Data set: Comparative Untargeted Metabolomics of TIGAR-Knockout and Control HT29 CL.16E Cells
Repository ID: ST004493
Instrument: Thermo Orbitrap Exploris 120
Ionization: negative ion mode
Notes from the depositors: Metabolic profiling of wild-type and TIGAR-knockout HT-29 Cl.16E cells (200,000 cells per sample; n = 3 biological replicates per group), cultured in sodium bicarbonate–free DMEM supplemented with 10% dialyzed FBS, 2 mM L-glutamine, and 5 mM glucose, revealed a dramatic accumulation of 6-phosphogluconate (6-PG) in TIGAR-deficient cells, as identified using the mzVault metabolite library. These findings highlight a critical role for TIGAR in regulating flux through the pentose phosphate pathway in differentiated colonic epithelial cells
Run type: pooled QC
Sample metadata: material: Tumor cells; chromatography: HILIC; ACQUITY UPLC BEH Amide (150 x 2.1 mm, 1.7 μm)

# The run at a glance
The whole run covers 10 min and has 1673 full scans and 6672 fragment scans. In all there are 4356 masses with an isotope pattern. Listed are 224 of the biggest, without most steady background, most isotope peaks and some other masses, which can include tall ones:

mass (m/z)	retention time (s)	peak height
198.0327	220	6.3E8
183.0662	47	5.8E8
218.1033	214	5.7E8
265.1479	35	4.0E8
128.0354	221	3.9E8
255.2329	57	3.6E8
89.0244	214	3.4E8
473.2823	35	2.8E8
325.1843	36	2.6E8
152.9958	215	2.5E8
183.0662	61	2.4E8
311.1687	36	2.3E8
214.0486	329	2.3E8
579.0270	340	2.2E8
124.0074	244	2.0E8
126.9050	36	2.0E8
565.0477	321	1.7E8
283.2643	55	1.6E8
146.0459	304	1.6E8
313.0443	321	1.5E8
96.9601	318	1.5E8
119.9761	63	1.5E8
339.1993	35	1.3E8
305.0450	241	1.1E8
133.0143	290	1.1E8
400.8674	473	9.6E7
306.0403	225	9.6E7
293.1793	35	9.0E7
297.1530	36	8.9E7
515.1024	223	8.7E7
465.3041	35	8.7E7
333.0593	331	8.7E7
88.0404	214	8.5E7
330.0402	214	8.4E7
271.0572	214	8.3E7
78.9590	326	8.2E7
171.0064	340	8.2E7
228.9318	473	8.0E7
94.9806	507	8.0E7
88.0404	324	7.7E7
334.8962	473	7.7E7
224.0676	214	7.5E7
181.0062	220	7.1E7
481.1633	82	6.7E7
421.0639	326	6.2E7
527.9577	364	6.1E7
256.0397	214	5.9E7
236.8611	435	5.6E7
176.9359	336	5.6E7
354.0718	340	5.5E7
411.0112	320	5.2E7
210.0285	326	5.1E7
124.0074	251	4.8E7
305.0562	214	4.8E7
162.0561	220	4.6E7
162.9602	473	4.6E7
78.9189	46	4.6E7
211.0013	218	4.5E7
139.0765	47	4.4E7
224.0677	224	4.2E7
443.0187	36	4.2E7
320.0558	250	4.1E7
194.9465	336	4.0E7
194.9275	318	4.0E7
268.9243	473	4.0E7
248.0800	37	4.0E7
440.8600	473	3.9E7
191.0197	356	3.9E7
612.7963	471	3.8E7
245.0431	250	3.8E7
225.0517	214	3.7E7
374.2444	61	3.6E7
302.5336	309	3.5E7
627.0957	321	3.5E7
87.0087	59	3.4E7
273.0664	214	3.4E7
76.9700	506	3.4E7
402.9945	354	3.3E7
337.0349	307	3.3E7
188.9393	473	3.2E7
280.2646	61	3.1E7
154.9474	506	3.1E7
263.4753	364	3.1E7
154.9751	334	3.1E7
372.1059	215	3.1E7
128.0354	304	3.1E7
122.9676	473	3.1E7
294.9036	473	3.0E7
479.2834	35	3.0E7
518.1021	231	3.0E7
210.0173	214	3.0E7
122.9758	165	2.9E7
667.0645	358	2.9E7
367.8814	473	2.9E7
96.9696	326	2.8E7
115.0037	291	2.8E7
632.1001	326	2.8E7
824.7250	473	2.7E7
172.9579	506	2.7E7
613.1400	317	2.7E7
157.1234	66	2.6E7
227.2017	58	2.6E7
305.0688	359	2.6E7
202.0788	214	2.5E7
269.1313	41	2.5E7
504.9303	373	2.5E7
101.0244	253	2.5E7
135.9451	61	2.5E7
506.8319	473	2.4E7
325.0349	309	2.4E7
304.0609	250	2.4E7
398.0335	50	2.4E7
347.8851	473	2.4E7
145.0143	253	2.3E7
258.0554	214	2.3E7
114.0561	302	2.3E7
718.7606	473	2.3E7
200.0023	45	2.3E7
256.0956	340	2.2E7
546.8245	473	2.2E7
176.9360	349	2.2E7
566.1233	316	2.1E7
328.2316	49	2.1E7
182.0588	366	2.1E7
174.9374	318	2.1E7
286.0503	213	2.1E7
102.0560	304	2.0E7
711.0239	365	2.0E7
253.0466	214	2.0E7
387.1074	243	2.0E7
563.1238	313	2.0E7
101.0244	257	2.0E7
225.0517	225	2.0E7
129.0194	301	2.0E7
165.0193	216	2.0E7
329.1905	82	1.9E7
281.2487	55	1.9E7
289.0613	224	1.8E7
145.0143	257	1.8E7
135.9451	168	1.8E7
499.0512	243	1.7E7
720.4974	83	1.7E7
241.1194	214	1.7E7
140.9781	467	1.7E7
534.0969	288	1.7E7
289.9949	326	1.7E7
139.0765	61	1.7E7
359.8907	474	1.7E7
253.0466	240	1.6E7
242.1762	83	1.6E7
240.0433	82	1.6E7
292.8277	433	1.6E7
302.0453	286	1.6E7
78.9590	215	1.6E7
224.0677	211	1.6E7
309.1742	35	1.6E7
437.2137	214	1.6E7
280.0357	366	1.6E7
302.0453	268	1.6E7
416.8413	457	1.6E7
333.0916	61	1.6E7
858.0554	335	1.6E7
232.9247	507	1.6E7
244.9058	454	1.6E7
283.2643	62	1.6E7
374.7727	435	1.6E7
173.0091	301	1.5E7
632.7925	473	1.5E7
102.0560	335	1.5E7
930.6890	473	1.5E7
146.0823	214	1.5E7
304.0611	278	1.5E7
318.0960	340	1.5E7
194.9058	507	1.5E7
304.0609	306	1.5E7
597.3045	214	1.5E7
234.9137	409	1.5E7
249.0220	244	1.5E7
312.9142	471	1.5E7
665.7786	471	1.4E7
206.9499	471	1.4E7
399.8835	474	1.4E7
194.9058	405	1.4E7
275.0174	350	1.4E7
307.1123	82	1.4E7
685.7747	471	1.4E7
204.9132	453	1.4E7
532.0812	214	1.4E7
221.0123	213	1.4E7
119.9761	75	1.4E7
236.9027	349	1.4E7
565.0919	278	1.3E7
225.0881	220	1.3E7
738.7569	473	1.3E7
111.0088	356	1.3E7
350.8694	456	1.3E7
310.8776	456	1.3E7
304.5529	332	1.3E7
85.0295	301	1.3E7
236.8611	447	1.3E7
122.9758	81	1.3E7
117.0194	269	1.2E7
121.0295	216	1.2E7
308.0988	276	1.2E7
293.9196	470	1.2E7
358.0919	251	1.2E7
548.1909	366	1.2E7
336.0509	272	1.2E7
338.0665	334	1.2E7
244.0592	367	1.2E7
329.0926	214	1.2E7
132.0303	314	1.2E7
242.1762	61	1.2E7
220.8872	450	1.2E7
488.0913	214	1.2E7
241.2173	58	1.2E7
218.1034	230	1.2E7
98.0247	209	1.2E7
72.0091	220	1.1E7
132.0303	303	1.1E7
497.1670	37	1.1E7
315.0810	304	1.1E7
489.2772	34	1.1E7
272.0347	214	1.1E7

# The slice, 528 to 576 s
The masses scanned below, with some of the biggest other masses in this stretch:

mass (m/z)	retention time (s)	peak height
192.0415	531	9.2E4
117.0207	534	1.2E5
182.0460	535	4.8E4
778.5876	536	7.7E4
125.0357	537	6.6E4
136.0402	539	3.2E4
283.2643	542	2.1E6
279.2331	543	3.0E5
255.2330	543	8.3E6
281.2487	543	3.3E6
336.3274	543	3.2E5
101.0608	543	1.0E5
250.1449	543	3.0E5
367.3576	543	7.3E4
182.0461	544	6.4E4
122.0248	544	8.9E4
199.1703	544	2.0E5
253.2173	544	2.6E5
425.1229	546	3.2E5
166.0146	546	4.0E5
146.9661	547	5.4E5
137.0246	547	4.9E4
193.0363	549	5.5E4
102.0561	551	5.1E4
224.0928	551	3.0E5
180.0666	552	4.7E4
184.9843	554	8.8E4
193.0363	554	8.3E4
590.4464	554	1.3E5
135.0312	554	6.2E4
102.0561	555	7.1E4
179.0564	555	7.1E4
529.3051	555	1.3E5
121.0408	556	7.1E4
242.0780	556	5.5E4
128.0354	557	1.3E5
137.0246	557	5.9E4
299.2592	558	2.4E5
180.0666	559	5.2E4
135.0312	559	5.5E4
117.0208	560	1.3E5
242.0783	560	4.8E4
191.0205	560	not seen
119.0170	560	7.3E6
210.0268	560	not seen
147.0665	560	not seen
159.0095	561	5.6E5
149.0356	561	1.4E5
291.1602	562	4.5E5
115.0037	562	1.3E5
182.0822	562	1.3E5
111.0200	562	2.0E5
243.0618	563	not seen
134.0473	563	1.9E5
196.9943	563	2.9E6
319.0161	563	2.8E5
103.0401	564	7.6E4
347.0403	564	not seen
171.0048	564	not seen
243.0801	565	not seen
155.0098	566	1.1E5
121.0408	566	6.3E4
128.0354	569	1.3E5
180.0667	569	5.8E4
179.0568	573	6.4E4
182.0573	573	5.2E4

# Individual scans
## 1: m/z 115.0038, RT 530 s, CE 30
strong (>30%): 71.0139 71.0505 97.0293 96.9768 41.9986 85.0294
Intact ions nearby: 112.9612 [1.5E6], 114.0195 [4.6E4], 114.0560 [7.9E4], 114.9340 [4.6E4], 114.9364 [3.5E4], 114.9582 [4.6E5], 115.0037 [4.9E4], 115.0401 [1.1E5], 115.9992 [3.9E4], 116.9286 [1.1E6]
The ion is C4H3O4-. The spectrum may be mixed.

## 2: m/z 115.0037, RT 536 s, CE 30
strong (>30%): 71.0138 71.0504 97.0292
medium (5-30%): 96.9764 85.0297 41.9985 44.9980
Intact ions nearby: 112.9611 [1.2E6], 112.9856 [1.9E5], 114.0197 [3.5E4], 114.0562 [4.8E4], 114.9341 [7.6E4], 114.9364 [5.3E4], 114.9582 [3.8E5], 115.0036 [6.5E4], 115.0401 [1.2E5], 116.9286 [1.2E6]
The ion is C4H3O4-. The spectrum may be mixed.

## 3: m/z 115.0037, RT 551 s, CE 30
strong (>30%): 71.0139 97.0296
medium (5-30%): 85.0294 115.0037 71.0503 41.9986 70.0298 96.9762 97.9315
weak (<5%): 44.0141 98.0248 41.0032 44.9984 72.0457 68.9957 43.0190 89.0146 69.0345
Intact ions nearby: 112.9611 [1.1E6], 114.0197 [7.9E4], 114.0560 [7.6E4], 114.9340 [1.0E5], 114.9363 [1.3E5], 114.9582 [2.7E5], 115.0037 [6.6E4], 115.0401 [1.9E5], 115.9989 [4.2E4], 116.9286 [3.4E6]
The ion is C4H3O4-. The spectrum may be mixed.

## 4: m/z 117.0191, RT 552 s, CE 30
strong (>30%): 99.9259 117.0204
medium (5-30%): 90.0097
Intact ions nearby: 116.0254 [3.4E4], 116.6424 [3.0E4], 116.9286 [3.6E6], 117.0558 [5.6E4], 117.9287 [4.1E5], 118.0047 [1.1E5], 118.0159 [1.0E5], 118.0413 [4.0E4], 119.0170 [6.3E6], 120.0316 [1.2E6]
The ion is C4H5O4-. The spectrum may be mixed.

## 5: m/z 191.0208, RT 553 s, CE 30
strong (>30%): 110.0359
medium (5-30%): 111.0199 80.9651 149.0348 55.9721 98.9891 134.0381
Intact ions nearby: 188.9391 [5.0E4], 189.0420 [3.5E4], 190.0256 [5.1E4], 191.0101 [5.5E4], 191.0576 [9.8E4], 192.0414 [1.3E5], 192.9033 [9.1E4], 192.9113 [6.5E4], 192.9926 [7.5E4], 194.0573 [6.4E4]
Fragments with one fitting formula: 111.0199 C4H3N2O2-. No formula scored well. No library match.

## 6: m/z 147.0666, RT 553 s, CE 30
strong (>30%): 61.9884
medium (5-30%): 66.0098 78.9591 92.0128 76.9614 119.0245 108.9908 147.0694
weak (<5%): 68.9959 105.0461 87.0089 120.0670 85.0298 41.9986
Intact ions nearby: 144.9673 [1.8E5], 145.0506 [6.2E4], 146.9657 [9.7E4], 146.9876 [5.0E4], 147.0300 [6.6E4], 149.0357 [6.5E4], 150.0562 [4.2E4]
Best ion formula, uncertain: C6H11O4-. The call may need more than this one scan. Much of the strong signal is not assigned to this ion.

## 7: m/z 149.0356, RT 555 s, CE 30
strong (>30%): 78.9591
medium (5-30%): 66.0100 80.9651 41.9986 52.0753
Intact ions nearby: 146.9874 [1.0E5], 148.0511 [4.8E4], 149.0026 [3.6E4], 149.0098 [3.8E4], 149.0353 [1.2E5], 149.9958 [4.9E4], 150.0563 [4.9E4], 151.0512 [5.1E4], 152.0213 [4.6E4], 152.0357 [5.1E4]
Best ion formula, uncertain: C7H5N2O2-. Much of the strong signal is not assigned to this ion.

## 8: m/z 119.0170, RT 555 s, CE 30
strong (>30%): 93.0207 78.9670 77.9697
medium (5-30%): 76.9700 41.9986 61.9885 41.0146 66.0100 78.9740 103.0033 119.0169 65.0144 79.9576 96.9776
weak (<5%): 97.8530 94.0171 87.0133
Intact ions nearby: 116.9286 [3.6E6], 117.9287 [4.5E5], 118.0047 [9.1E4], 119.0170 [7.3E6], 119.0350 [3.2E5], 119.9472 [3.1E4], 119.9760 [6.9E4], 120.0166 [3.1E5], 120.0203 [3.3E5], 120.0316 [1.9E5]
Precursor loses C3H6 to 76.9700. No formula scored well. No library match.

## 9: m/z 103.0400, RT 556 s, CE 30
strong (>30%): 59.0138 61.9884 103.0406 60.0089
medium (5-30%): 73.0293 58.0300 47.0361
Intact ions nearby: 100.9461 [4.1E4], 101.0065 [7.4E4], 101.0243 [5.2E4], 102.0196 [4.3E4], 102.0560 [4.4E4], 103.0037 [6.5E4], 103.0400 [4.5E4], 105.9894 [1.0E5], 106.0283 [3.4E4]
The ion is C4H7O3-.
Peaks:
- 59.0138 C2H3O2- (loss of C2H4O)
- 73.0293 C3H5O2- (loss of CH2O)
- 103.0406 C4H7O3- precursor

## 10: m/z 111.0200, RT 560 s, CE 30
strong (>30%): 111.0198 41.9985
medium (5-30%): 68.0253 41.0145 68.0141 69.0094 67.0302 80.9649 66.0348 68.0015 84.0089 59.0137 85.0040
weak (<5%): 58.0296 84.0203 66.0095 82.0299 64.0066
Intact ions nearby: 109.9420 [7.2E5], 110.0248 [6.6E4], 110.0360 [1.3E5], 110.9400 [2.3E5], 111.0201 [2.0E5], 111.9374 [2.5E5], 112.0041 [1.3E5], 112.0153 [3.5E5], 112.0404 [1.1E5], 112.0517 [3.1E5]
The ion is C4H3N2O2-.
Peaks:
- 41.9985 CNO- (loss of C3H3NO)
- 67.0302 C3H3N2- (loss of CO2)
- 68.0141 C3H2NO- (loss of HNCO)
- 69.0094 C2HN2O- (loss of C2H2O)
- 84.0089 C3H2NO2- (loss of HCN)
- 85.0040 C2HN2O2- (loss of C2H2)
- 111.0198 C4H3N2O2- precursor

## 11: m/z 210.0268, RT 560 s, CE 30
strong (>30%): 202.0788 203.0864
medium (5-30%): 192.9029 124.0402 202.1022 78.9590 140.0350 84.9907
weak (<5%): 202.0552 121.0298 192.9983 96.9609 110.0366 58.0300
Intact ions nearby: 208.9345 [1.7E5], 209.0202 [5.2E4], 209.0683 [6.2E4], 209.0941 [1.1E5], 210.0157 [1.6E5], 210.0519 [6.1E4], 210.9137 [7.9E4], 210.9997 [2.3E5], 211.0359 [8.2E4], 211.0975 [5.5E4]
Fragments with one fitting formula: 140.0350 C6H6NO3-. No formula scored well. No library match.

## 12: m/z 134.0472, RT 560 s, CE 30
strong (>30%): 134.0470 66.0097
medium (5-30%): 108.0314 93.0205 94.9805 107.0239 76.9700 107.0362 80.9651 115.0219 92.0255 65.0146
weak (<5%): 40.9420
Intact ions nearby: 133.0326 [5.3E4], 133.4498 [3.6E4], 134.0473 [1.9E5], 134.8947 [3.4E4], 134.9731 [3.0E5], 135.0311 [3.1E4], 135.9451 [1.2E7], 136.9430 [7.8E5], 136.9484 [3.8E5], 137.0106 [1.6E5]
Likely formula C5H5N5 ([M-H]-, ion C5H4N5-).
Peaks:
- 65.0146 C3HN2- (loss of C2H3N3)
- 92.0255 C4H2N3- (loss of CH2N2)
- 107.0362 C4H3N4- (loss of HCN)
- 134.0470 C5H4N5- precursor
Chance of each structure for C5H5N5 [M-H]-:
- 12% Adenine, Nc1nc[nH]c2ncnc1-2
- 12% 7-methyl-[1,2,4]triazolo[1,5-a][1,3,5]triazine, Cc1ncnc2ncnn12
- 76% not listed

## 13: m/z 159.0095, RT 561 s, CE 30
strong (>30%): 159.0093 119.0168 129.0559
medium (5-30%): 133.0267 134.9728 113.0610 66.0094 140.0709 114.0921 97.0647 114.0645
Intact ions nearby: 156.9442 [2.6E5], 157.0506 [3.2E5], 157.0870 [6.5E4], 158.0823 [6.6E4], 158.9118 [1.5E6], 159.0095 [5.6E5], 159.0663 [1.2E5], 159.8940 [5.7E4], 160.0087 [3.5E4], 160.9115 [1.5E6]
No formula scored well. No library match. The spectrum may be mixed.

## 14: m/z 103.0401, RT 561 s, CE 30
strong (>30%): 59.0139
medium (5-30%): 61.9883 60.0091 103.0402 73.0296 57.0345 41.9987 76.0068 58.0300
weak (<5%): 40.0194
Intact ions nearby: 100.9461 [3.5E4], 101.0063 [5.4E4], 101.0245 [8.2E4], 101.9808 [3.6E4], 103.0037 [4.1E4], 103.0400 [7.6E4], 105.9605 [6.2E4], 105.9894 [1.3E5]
The ion is C4H7O3-.
Peaks:
- 57.0345 C3H5O- (loss of CH2O2)
- 59.0139 C2H3O2- (loss of C2H4O)
- 73.0296 C3H5O2- (loss of CH2O)
- 103.0402 C4H7O3- precursor

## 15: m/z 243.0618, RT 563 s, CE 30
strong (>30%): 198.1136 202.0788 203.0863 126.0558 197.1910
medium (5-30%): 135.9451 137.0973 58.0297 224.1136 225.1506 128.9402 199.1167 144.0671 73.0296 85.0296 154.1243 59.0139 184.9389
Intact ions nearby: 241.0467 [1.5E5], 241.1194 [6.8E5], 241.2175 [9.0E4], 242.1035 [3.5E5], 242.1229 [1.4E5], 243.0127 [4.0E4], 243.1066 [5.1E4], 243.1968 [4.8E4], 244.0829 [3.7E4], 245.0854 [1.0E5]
Fragments with one fitting formula: 144.0671 C6H10NO3-, 126.0558 C6H8NO2-, 85.0296 C4H5O2-, 73.0296 C3H5O2-, 59.0139 C2H3O2-, 58.0297 C2H4NO-. No formula scored well. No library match.

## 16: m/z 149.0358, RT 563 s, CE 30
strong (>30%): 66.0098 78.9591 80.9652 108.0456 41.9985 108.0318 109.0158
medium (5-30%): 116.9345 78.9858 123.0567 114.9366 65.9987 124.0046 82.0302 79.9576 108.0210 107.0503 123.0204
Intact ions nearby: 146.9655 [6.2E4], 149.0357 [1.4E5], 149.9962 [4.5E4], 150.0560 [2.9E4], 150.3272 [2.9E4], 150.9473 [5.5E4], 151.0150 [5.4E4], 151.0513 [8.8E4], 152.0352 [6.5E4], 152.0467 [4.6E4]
Fragments with one fitting formula: 123.0204 C5H3N2O2-, 82.0302 C4H4NO-. No formula scored well. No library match.

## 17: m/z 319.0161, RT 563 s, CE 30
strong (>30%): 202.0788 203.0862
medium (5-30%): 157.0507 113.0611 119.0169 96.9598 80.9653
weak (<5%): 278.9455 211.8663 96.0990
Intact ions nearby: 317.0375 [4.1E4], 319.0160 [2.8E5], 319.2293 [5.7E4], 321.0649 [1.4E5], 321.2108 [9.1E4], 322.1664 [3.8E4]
Fragments with one fitting formula: 113.0611 C6H9O2-. No formula scored well. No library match.

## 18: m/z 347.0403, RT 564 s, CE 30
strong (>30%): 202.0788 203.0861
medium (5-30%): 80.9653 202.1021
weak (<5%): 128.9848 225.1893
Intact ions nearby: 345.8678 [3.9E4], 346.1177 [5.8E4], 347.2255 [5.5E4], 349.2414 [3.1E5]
Ranked ion formulas (unconfirmed): C16H16BrN2O2-, score 0.32. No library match.

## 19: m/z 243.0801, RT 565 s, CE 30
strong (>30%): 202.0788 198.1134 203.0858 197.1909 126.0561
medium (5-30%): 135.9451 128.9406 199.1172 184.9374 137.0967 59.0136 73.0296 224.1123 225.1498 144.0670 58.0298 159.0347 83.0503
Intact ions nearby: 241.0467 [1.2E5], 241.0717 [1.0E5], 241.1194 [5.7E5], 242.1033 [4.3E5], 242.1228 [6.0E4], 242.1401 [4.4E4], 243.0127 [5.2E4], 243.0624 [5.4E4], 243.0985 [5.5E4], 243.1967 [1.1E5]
Fragments with one fitting formula: 144.0670 C6H10NO3-, 137.0967 C9H13O-, 126.0561 C6H8NO2-, 83.0503 C5H7O-, 73.0296 C3H5O2-, 59.0136 C2H3O2-, 58.0298 C2H4NO-. No formula scored well. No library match.

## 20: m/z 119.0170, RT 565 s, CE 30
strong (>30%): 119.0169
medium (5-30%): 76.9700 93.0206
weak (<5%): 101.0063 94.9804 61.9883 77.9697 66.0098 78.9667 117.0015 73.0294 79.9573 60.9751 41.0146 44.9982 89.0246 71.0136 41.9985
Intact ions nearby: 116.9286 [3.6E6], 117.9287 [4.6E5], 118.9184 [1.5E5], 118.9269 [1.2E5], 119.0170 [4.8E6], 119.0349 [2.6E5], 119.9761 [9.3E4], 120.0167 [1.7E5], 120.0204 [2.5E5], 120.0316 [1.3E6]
Precursor loses H2O to 101.0063, C3H6 to 76.9700. Fragments with one fitting formula: 73.0294 C3H5O2-. No formula scored well. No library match.

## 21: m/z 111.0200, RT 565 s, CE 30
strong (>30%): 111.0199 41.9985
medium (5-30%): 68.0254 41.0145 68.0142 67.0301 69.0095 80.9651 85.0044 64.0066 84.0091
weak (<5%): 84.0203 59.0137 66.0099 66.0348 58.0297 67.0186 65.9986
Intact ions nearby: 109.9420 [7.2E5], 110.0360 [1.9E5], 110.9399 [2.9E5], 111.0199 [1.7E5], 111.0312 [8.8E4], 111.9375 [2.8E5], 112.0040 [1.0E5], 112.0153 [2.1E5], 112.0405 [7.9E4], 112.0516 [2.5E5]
The ion is C4H3N2O2-.
Peaks:
- 41.9985 CNO- (loss of C3H3NO)
- 65.9986 C3NO- (loss of CH3NO)
- 67.0301 C3H3N2- (loss of CO2)
- 68.0142 C3H2NO- (loss of HNCO)
- 69.0095 C2HN2O- (loss of C2H2O)
- 84.0091 C3H2NO2- (loss of HCN)
- 85.0044 C2HN2O2- (loss of C2H2)
- 111.0199 C4H3N2O2- precursor

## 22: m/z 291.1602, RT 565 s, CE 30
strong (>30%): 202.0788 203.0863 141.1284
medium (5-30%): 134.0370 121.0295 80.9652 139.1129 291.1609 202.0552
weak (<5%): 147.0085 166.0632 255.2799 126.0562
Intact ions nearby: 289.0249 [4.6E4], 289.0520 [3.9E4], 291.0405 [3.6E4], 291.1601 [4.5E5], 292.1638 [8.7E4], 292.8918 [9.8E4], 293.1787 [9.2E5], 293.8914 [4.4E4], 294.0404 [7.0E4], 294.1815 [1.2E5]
Likely formula C17H24O4 ([M-H]-, ion C17H23O4-). Likely class: Benzene and substituted derivatives.
Peaks:
- 121.0295 C7H5O2- (loss of C10H18O2)
- 134.0370 C8H6O2-•
- 139.1129 C9H15O- (loss of C8H8O3)
- 141.1284 C9H17O- (loss of C8H6O3)
- 291.1609 C17H23O4- precursor
Chance of each structure for C17H24O4 [M-H]-:
- 20% monoisononyl phthalate, CC(C)CCCCCCOC(=O)c1ccccc1C(=O)O
- 7% 2-nonoxycarbonylbenzoic acid, CCCCCCCCCOC(=O)c1ccccc1C(=O)O
- 73% not listed

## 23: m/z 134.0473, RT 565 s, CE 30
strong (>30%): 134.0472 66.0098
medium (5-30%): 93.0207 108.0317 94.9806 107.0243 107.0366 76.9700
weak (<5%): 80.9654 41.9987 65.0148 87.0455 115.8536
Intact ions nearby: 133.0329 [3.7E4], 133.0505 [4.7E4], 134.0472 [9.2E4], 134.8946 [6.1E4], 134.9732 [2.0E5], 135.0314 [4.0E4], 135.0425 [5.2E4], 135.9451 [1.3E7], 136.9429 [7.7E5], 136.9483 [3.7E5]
The ion is C5H4N5-.
Peaks:
- 65.0148 C3HN2- (loss of C2H3N3)
- 107.0366 C4H3N4- (loss of HCN)
- 134.0472 C5H4N5- precursor

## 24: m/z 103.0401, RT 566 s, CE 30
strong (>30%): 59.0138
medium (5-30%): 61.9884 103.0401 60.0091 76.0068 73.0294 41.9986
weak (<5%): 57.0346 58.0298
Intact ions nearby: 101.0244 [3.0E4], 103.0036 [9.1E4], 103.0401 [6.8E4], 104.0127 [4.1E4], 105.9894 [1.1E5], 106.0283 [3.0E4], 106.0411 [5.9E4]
The ion is C4H7O3-.
Peaks:
- 57.0346 C3H5O- (loss of CH2O2)
- 59.0138 C2H3O2- (loss of C2H4O)
- 73.0294 C3H5O2- (loss of CH2O)
- 103.0401 C4H7O3- precursor

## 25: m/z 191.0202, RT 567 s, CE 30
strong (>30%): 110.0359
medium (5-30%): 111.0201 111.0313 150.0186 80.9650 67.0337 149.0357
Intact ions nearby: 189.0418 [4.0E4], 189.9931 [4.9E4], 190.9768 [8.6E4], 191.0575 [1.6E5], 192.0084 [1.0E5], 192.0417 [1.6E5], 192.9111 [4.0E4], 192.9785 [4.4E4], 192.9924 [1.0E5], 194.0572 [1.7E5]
Fragments with one fitting formula: 111.0201 C4H3N2O2-, 110.0359 C4H4N3O-. No formula scored well. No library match.

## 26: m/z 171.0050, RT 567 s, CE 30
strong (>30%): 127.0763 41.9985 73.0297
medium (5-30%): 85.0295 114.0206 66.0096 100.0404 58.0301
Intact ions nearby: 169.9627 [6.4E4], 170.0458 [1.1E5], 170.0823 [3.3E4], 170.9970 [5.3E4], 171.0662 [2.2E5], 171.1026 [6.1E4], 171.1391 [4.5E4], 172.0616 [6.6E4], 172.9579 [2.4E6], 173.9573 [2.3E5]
Fragments with one fitting formula: 73.0297 C3H5O2-. No formula scored well. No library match.

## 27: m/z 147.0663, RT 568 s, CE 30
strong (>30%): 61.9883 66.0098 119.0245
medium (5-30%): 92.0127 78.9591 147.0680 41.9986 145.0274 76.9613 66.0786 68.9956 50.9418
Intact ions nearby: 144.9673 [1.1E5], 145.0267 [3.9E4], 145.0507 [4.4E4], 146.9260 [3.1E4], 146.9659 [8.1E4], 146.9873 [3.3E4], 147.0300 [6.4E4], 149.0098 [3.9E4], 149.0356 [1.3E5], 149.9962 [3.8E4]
The ion is C6H11O4-. This ion alone may not settle the call.

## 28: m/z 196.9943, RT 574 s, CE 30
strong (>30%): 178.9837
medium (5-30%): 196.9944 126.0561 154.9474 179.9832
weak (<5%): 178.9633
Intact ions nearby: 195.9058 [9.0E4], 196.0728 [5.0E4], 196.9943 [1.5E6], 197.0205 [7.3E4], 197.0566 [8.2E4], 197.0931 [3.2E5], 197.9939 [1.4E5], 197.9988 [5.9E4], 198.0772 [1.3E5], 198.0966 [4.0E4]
Precursor loses H2O to 178.9837, C3H6 to 154.9474. Ranked ion formulas (unconfirmed): C5H9O4S2-, score 0.60. If right, neutral C5H10O4S2, [M-H]-. Assuming C5H9O4S2-: fragment formulas: 178.9837 C5H7O3S2-, 154.9474 C2H3O4S2-. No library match.

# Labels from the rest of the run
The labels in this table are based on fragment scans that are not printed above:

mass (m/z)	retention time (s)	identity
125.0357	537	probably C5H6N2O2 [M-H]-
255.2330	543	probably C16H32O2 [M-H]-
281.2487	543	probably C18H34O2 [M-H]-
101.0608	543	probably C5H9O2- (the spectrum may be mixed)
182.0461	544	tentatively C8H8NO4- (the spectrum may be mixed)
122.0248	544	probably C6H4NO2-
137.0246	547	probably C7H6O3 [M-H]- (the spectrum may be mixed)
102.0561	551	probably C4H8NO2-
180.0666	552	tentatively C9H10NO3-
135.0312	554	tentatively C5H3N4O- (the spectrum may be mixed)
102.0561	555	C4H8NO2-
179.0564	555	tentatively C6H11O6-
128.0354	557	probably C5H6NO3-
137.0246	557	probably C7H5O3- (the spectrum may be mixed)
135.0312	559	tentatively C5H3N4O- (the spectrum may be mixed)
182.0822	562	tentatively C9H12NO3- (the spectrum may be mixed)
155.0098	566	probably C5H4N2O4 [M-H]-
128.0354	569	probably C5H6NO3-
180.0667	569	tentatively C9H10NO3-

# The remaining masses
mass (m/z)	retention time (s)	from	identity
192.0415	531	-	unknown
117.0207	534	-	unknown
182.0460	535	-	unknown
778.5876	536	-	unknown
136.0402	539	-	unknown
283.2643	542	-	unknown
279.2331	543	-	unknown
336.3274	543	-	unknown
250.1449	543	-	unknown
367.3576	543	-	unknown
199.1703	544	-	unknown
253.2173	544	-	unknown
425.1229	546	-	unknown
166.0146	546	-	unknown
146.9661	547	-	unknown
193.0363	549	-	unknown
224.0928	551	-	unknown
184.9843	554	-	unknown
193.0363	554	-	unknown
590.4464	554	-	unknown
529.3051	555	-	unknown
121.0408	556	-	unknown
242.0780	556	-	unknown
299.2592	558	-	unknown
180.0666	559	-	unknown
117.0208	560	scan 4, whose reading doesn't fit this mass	unknown
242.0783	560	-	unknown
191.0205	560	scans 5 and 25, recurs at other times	unknown (perhaps background, or a peak's tail)
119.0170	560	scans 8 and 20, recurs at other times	unknown (perhaps background, or a peak's tail)
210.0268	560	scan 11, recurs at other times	unknown (perhaps background, or a peak's tail)
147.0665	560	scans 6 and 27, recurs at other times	tentatively C6H11O4- (the spectrum may be mixed) (not in the survey scan, so doubtful) (perhaps background, or a peak's tail)
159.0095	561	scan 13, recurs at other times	unknown (perhaps background, or a peak's tail)
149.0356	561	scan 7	tentatively C7H5N2O2- (the spectrum may be mixed)
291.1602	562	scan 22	probably C17H24O4 [M-H]-
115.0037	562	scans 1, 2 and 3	probably C4H3O4- (the spectrum may be mixed)
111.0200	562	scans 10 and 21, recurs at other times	C4H3N2O2- (perhaps background, or a peak's tail)
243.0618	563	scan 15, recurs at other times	unknown (perhaps background, or a peak's tail)
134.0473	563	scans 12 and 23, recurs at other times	probably C5H5N5 [M-H]- (perhaps background, or a peak's tail)
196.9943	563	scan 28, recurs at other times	unknown (perhaps background, or a peak's tail)
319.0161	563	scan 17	unknown
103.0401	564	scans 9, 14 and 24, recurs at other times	C4H7O3- (perhaps background, or a peak's tail)
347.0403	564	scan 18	unknown
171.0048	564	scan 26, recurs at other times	unknown (perhaps background, or a peak's tail)
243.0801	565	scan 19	unknown
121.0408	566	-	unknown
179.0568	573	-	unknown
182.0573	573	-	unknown